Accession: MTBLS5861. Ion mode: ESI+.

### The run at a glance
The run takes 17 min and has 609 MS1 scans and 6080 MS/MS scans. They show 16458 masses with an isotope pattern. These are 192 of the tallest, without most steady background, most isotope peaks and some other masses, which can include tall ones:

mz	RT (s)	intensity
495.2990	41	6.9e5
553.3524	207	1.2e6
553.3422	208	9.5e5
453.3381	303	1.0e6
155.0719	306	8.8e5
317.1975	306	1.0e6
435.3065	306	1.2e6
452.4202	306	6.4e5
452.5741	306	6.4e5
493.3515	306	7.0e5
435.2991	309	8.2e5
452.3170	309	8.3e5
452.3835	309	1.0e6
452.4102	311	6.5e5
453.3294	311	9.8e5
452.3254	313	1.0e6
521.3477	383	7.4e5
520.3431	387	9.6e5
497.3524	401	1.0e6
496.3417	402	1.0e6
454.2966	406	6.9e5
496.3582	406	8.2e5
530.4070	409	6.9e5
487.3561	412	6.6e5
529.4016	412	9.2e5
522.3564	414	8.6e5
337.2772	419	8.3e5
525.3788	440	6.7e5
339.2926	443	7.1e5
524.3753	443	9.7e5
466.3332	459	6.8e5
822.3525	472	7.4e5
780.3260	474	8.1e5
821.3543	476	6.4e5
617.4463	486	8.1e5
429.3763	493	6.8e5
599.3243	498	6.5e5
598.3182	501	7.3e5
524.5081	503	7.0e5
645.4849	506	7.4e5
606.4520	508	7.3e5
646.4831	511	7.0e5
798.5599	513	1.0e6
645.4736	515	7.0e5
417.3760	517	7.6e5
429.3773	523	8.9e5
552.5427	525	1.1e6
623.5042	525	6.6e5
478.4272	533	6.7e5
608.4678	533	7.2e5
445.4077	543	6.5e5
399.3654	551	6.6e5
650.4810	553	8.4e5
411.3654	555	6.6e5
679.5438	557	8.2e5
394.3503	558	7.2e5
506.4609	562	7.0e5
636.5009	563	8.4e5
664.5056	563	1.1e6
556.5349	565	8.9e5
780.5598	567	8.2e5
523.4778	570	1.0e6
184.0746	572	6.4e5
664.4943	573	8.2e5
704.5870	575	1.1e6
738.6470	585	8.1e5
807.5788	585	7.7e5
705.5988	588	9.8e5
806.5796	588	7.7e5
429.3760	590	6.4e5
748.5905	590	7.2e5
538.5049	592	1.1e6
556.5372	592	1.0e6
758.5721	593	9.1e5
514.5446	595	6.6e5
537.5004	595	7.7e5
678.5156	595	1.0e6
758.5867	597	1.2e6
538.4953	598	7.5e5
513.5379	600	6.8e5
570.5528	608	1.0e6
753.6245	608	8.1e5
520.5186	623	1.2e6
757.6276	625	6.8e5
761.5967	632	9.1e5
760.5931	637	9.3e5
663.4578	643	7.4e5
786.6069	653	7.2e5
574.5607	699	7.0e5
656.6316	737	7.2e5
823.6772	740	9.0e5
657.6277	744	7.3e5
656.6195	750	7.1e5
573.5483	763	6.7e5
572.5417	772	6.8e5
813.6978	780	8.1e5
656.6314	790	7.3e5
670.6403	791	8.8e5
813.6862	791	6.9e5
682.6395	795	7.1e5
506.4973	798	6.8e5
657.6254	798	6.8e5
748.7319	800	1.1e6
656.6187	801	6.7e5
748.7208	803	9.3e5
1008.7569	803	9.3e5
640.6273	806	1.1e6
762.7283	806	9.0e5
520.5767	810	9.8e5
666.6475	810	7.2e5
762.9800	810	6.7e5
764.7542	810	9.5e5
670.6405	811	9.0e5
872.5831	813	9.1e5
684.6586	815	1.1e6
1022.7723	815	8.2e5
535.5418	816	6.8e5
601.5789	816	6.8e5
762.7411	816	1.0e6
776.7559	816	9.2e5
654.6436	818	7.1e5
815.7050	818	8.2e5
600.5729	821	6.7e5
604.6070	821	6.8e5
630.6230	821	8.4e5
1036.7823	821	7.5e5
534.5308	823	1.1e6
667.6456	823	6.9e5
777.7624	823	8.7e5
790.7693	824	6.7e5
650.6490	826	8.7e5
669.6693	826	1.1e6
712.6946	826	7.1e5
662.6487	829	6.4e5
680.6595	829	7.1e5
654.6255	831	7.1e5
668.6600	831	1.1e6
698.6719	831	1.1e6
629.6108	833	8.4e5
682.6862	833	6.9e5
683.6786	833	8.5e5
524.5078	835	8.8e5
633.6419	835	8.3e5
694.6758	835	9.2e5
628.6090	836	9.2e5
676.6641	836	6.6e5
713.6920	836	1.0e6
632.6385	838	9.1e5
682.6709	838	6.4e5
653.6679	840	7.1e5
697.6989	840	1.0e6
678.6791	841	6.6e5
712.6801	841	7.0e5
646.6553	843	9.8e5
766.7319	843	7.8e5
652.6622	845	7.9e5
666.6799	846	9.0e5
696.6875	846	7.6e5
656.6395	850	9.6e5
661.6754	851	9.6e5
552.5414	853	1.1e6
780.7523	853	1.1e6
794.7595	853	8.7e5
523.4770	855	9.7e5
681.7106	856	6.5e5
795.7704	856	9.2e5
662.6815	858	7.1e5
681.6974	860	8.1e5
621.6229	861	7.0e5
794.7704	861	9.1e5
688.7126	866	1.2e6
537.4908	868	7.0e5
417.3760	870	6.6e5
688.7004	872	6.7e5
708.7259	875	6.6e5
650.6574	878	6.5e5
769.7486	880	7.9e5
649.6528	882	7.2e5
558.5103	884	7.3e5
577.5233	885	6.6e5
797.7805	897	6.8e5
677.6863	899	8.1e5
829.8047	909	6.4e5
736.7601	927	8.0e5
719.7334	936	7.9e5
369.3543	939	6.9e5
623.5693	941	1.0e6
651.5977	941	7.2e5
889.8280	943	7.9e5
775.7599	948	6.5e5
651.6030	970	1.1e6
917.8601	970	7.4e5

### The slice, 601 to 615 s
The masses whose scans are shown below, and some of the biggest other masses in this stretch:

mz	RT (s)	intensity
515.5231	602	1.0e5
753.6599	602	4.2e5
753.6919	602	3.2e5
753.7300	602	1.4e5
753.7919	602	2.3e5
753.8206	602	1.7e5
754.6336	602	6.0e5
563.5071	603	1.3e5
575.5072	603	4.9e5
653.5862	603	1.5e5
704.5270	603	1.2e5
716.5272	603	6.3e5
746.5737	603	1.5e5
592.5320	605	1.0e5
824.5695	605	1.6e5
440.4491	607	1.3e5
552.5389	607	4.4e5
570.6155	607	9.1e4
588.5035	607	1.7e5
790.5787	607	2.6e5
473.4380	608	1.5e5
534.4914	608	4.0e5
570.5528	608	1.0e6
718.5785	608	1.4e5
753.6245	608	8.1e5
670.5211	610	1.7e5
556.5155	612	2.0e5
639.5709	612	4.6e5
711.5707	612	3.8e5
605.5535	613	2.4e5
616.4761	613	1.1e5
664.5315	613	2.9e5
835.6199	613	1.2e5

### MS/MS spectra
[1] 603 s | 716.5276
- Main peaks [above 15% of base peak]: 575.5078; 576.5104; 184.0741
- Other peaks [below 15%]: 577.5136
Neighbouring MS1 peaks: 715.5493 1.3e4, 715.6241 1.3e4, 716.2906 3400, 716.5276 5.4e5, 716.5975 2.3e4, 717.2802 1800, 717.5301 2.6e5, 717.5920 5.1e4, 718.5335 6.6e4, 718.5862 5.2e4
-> The ion is C39H75NO8P+. Class: Glycerophospholipids.
Peaks:
m/z 184.0741 C5H15NO4P+
m/z 575.5078 C37H67O4+
m/z 576.5104 C33H71NO4P+

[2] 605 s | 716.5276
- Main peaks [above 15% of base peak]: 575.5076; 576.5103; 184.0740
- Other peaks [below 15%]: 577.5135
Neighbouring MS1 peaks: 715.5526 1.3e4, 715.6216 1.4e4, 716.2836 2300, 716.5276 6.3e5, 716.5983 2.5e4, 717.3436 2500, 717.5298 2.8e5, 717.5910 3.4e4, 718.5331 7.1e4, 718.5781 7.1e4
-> The ion is C39H75NO8P+. Class: Glycerophospholipids.
Peaks:
m/z 184.0740 C5H15NO4P+
m/z 575.5076 C37H67O4+

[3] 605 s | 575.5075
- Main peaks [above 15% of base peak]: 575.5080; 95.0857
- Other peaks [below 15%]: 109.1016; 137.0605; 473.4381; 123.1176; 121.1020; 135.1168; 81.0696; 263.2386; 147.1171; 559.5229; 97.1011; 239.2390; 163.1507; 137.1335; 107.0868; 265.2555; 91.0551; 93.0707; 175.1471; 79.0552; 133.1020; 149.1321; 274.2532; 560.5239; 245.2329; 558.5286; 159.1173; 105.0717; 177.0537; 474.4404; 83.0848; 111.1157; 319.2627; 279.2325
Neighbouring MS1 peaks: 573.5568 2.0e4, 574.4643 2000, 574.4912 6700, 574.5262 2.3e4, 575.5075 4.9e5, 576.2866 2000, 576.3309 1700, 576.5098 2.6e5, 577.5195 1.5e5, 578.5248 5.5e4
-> Appears at about the same time as scan 1, which has this ion among its fragments, so it may be a piece broken off in the ion source. From this scan alone: Likely formula C37H68O5 ([M+H-H2O]+, ion C37H67O4+). Class: Glycerolipids.
Peaks:
m/z 79.0552 C6H7+
m/z 81.0696 C6H9+
m/z 83.0848 C6H11+
m/z 91.0551 C7H7+
m/z 93.0707 C7H9+
m/z 95.0857 C7H11+
m/z 97.1011 C7H13+
m/z 107.0868 C8H11+
m/z 109.1016 C8H13+
m/z 121.1020 C9H13+
m/z 123.1176 C9H15+
m/z 133.1020 C10H13+
m/z 135.1168 C10H15+
m/z 137.0605 C8H9O2+
m/z 137.1335 C10H17+
m/z 147.1171 C11H15+
m/z 149.1321 C11H17+
m/z 159.1173 C12H15+
m/z 239.2390 C16H31O+
m/z 263.2386 C18H31O+
m/z 279.2325 C18H31O2+
m/z 319.2627 C21H35O2+
m/z 473.4381 C32H57O2+
m/z 575.5080 precursor

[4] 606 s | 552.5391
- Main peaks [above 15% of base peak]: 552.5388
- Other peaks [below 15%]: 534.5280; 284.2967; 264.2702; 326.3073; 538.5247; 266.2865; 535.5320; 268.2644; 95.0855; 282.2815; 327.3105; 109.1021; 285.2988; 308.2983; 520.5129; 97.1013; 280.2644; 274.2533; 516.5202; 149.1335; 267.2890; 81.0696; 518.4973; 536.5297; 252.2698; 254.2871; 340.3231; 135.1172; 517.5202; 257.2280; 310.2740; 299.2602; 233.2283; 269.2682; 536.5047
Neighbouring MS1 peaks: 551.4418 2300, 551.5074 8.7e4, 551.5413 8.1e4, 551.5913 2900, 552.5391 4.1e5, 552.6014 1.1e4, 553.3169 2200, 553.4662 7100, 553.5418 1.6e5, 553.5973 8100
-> ceramide; Cer 18:1;O2/17:0; C35H69NO3; [M+H]+.
Peaks:
m/z 81.0696 C6H9+
m/z 95.0855 C7H11+
m/z 97.1013 C7H13+
m/z 109.1021 C8H13+
m/z 135.1172 C10H15+
m/z 149.1335 C11H17+
m/z 233.2283 C17H29+
m/z 252.2698 C17H34N+
m/z 257.2280 C19H29+
m/z 264.2702 C18H34N+
m/z 266.2865 C18H36N+
m/z 268.2644 C17H34NO+
m/z 274.2533 C19H32N+
m/z 280.2644 C18H34NO+
m/z 282.2815 C18H36NO+
m/z 284.2967 C18H38NO+
m/z 299.2602 C18H35O3+
m/z 310.2740 C19H36NO2+
m/z 326.3073 C20H40NO2+
m/z 340.3231 C21H42NO2+
m/z 518.4973 C34H64NO2+
m/z 520.5129 C34H66NO2+
m/z 534.5280 C35H68NO2+
m/z 536.5047 C34H66NO3+
m/z 538.5247 C34H68NO3+
m/z 552.5388 precursor

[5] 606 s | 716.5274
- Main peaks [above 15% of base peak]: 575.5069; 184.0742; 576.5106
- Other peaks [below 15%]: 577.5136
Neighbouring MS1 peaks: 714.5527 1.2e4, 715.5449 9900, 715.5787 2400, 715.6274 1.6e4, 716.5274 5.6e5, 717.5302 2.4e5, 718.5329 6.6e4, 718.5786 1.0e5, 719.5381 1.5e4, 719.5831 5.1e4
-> The ion is C39H75NO8P+. Class: Glycerophospholipids.
Peaks:
m/z 184.0742 C5H15NO4P+
m/z 575.5069 C37H67O4+

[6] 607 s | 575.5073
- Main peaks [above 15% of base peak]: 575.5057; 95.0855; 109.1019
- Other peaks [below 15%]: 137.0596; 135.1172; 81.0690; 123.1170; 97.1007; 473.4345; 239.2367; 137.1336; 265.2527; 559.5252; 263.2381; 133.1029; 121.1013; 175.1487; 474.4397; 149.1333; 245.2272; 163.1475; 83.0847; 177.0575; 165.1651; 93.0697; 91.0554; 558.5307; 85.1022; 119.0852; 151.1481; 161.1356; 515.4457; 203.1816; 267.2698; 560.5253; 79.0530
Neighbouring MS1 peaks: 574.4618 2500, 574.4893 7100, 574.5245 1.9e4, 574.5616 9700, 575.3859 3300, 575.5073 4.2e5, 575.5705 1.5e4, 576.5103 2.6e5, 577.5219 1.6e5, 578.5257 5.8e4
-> Comes out with scan 1, which has this ion among its fragments, so it may be a piece formed before the scan. Without that clue: The ion is C35H68NaO4+. Another ion of the same compound would help confirm this.
Peaks:
m/z 85.1022 C6H13+
m/z 91.0554 C7H7+
m/z 93.0697 C7H9+
m/z 95.0855 C7H11+
m/z 97.1007 C7H13+
m/z 109.1019 C8H13+
m/z 119.0852 C9H11+
m/z 121.1013 C9H13+
m/z 123.1170 C9H15+
m/z 135.1172 C10H15+
m/z 137.0596 C8H9O2+
m/z 137.1336 C10H17+
m/z 149.1333 C11H17+
m/z 151.1481 C11H19+
m/z 165.1651 C12H21+
m/z 175.1487 C13H19+
m/z 239.2367 C16H31O+
m/z 245.2272 C18H29+
m/z 263.2381 C18H31O+
m/z 267.2698 C18H35O+
m/z 515.4457 C32H60NaO3+
m/z 575.5057 precursor

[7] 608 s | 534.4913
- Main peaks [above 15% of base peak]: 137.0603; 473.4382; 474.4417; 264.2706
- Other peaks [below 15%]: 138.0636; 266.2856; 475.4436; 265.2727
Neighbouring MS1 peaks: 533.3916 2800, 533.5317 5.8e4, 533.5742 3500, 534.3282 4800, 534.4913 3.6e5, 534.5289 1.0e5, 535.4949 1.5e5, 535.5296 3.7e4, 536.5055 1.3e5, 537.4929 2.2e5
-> Tentative composition C34H64NO3+.
Peaks:
m/z 137.0603 C8H9O2+
m/z 264.2706 C18H34N+
m/z 266.2856 C18H36N+
m/z 473.4382 C32H57O2+

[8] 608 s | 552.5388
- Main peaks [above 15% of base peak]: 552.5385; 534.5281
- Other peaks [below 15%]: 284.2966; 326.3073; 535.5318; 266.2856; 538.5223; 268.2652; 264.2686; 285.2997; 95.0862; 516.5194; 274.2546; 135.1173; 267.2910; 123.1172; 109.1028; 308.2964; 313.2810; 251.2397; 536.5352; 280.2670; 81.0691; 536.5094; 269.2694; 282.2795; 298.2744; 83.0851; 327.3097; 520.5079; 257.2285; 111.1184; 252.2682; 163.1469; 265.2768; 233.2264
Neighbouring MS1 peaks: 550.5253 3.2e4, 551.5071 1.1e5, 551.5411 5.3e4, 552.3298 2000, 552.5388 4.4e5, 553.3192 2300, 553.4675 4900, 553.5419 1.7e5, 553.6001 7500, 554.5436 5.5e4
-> The ion is C35H70NO3+. Class: Sphingolipids.
Peaks:
m/z 81.0691 C6H9+
m/z 83.0851 C6H11+
m/z 95.0862 C7H11+
m/z 123.1172 C9H15+
m/z 135.1173 C10H15+
m/z 233.2264 C17H29+
m/z 252.2682 C17H34N+
m/z 257.2285 C19H29+
m/z 264.2686 C18H34N+
m/z 266.2856 C18H36N+
m/z 268.2652 C17H34NO+
m/z 274.2546 C19H32N+
m/z 282.2795 C18H36NO+
m/z 284.2966 C18H38NO+
m/z 298.2744 C18H36NO2+
m/z 308.2964 C20H38NO+
m/z 326.3073 C20H40NO2+
m/z 520.5079 C34H66NO2+
m/z 534.5281 C35H68NO2+
m/z 538.5223 C34H68NO3+
m/z 552.5385 precursor

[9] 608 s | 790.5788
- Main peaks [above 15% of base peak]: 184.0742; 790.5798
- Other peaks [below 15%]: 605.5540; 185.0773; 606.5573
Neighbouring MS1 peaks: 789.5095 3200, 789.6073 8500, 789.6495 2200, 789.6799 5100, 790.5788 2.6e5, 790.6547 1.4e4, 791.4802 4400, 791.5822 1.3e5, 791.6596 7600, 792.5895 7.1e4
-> [M+H]+ of PC O-38:7, C46H80NO7P (rule-based lipid annotation).
Peaks:
m/z 184.0742 C5H15NO4P+
m/z 605.5540 C39H73O4+
m/z 790.5798 precursor

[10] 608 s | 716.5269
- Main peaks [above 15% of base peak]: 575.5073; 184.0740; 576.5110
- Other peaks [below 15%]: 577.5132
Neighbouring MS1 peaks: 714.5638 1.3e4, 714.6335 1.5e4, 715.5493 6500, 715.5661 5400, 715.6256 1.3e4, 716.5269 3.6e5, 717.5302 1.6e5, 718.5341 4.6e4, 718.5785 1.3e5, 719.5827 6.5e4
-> The ion is C39H75NO8P+. Class: Glycerophospholipids.
Peaks:
m/z 184.0740 C5H15NO4P+
m/z 575.5073 C37H67O4+

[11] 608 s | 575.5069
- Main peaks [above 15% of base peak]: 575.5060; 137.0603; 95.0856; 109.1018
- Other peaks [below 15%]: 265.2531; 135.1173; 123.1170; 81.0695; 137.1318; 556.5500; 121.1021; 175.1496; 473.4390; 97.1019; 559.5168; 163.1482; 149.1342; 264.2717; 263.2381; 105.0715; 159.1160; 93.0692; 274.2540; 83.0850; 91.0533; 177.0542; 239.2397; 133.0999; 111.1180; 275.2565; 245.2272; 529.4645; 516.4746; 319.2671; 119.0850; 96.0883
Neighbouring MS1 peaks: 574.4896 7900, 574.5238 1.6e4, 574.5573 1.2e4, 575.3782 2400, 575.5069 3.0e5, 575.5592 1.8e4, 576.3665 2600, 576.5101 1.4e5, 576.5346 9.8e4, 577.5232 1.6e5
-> Elutes with scan 1, which has this ion among its fragments, so it may be a piece formed before the scan. Going by this scan only: The ion is C35H68NaO4+. Another ion of the same compound would help confirm this.
Peaks:
m/z 81.0695 C6H9+
m/z 83.0850 C6H11+
m/z 93.0692 C7H9+
m/z 95.0856 C7H11+
m/z 97.1019 C7H13+
m/z 109.1018 C8H13+
m/z 111.1180 C8H15+
m/z 119.0850 C9H11+
m/z 121.1021 C9H13+
m/z 123.1170 C9H15+
m/z 135.1173 C10H15+
m/z 137.0603 C8H9O2+
m/z 163.1482 C12H19+
m/z 175.1496 C13H19+
m/z 245.2272 C18H29+
m/z 263.2381 C18H31O+
m/z 265.2531 C18H33O+
m/z 473.4390 C32H57O2+
m/z 529.4645 C33H62NaO3+
m/z 575.5060 precursor

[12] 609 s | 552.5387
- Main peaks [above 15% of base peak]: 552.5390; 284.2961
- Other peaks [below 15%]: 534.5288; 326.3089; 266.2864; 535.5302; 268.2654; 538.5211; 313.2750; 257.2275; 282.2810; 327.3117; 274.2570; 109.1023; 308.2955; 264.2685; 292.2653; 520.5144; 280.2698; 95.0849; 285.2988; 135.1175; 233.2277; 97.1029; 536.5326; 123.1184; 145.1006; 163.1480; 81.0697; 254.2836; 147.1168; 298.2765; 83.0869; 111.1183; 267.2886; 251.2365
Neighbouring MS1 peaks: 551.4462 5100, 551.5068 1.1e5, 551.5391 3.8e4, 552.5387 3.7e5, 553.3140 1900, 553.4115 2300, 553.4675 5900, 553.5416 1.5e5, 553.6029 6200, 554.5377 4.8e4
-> The ion is C35H70NO3+. Class: Sphingolipids.
Peaks:
m/z 81.0697 C6H9+
m/z 83.0869 C6H11+
m/z 95.0849 C7H11+
m/z 109.1023 C8H13+
m/z 111.1183 C8H15+
m/z 135.1175 C10H15+
m/z 145.1006 C11H13+
m/z 147.1168 C11H15+
m/z 163.1480 C12H19+
m/z 233.2277 C17H29+
m/z 251.2365 C17H31O+
m/z 254.2836 C17H36N+
m/z 257.2275 C19H29+
m/z 264.2685 C18H34N+
m/z 266.2864 C18H36N+
m/z 268.2654 C17H34NO+
m/z 282.2810 C18H36NO+
m/z 284.2961 C18H38NO+
m/z 292.2653 C19H34NO+
m/z 298.2765 C18H36NO2+
m/z 308.2955 C20H38NO+
m/z 313.2750 C19H37O3+
m/z 534.5288 C35H68NO2+
m/z 538.5211 C34H68NO3+
m/z 552.5390 precursor

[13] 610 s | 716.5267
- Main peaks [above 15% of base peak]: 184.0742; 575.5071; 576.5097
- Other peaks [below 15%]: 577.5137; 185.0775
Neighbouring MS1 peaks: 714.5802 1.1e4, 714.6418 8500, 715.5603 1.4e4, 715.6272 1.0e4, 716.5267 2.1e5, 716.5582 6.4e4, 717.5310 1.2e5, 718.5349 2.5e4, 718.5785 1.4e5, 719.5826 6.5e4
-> The ion is C39H75NO8P+. Class: Glycerophospholipids.
Peaks:
m/z 184.0742 C5H15NO4P+
m/z 575.5071 C37H67O4+

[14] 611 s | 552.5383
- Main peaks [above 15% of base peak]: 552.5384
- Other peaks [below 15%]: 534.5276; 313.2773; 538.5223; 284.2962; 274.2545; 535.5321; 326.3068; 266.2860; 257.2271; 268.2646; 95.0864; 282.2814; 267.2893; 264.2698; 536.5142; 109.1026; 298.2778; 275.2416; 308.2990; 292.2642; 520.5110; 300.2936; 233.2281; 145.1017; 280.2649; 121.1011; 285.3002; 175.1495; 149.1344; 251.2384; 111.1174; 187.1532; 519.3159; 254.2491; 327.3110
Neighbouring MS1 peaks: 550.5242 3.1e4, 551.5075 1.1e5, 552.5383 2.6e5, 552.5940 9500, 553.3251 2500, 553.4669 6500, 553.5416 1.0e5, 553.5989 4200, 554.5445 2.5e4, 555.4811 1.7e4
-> The ion is C35H70NO3+. Another ion of the same compound would help confirm this.
Peaks:
m/z 95.0864 C7H11+
m/z 109.1026 C8H13+
m/z 111.1174 C8H15+
m/z 121.1011 C9H13+
m/z 145.1017 C11H13+
m/z 175.1495 C13H19+
m/z 233.2281 C17H29+
m/z 251.2384 C17H31O+
m/z 254.2491 C16H32NO+
m/z 257.2271 C19H29+
m/z 264.2698 C18H34N+
m/z 266.2860 C18H36N+
m/z 268.2646 C17H34NO+
m/z 274.2545 C19H32N+
m/z 280.2649 C18H34NO+
m/z 282.2814 C18H36NO+
m/z 284.2962 C18H38NO+
m/z 292.2642 C19H34NO+
m/z 326.3068 C20H40NO2+
m/z 520.5110 C34H66NO2+
m/z 534.5276 C35H68NO2+
m/z 538.5223 C34H68NO3+
m/z 552.5384 precursor

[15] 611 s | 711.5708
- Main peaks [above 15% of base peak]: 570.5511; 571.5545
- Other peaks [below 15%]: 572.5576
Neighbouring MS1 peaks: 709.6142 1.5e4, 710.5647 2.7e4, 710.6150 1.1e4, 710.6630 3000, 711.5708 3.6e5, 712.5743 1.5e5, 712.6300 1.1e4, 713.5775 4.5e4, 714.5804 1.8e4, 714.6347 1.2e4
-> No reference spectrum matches. Tentative formulas, best first: C44H75N2O5+ 0.10. Losses from the precursor: C2H8NO4P to 570.5511.

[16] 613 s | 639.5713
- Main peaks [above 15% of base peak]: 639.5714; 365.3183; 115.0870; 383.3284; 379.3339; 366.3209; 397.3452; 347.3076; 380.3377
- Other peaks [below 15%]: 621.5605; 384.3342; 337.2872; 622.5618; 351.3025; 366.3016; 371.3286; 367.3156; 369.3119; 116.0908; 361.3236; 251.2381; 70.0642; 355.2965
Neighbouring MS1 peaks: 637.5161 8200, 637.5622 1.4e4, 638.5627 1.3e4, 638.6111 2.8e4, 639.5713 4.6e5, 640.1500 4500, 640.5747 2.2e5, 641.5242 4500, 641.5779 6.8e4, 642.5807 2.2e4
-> Tentatively CCCCCCCCCCCCCC(=O)OC(CCCCCCCCCC)CCCCCCCC(=O)NC(CCCN)C(=O)O or a related isomer (C38H74N2O5, [M+H]+). Class: Carboxylic acids and derivatives.
Peaks:
m/z 115.0870 C5H11N2O+
m/z 251.2381 C17H31O+
m/z 337.2872 C20H37N2O2+
m/z 347.3076 C22H39N2O+
m/z 351.3025 C21H39N2O2+
m/z 355.2965 C20H39N2O3+
m/z 365.3183 C22H41N2O2+
m/z 366.3016 C22H40NO3+
m/z 369.3119 C21H41N2O3+
m/z 371.3286 C21H43N2O3+
m/z 379.3339 C23H43N2O2+
m/z 383.3284 C22H43N2O3+
m/z 397.3452 C23H45N2O3+
m/z 621.5605 C38H73N2O4+
m/z 639.5714 precursor

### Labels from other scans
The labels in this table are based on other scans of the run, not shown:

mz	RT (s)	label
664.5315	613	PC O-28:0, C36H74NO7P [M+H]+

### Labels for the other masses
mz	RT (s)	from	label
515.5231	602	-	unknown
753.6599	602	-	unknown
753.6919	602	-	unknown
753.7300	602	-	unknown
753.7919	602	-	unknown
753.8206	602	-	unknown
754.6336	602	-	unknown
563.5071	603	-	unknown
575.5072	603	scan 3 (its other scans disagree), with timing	C37H67O4+, probably an in-source fragment of the molecule that gives 716.5272 (C39H75NO8P+)
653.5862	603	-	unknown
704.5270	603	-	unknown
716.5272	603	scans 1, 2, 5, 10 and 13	C39H75NO8P+
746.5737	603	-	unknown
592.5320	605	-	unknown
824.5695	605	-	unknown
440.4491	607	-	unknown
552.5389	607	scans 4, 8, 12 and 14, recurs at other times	Cer 18:1;O2/17:0, C35H69NO3 [M+H]+ (perhaps background, or a peak's tail)
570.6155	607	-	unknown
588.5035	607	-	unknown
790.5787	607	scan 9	PC O-38:7, C46H80NO7P [M+H]+
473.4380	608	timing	probably an in-source fragment of the molecule that gives 534.4914 (tentatively C34H64NO3+)
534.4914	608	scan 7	tentatively C34H64NO3+
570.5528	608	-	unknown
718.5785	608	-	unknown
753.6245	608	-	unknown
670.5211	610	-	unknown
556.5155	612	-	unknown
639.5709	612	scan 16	tentatively CCCCCCCCCCCCCC(=O)OC(CCCCCCCCCC)CCCCCCCC(=O)NC(CCCN)C(=O)O or an isomer, C38H74N2O5 [M+H]+
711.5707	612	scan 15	unknown
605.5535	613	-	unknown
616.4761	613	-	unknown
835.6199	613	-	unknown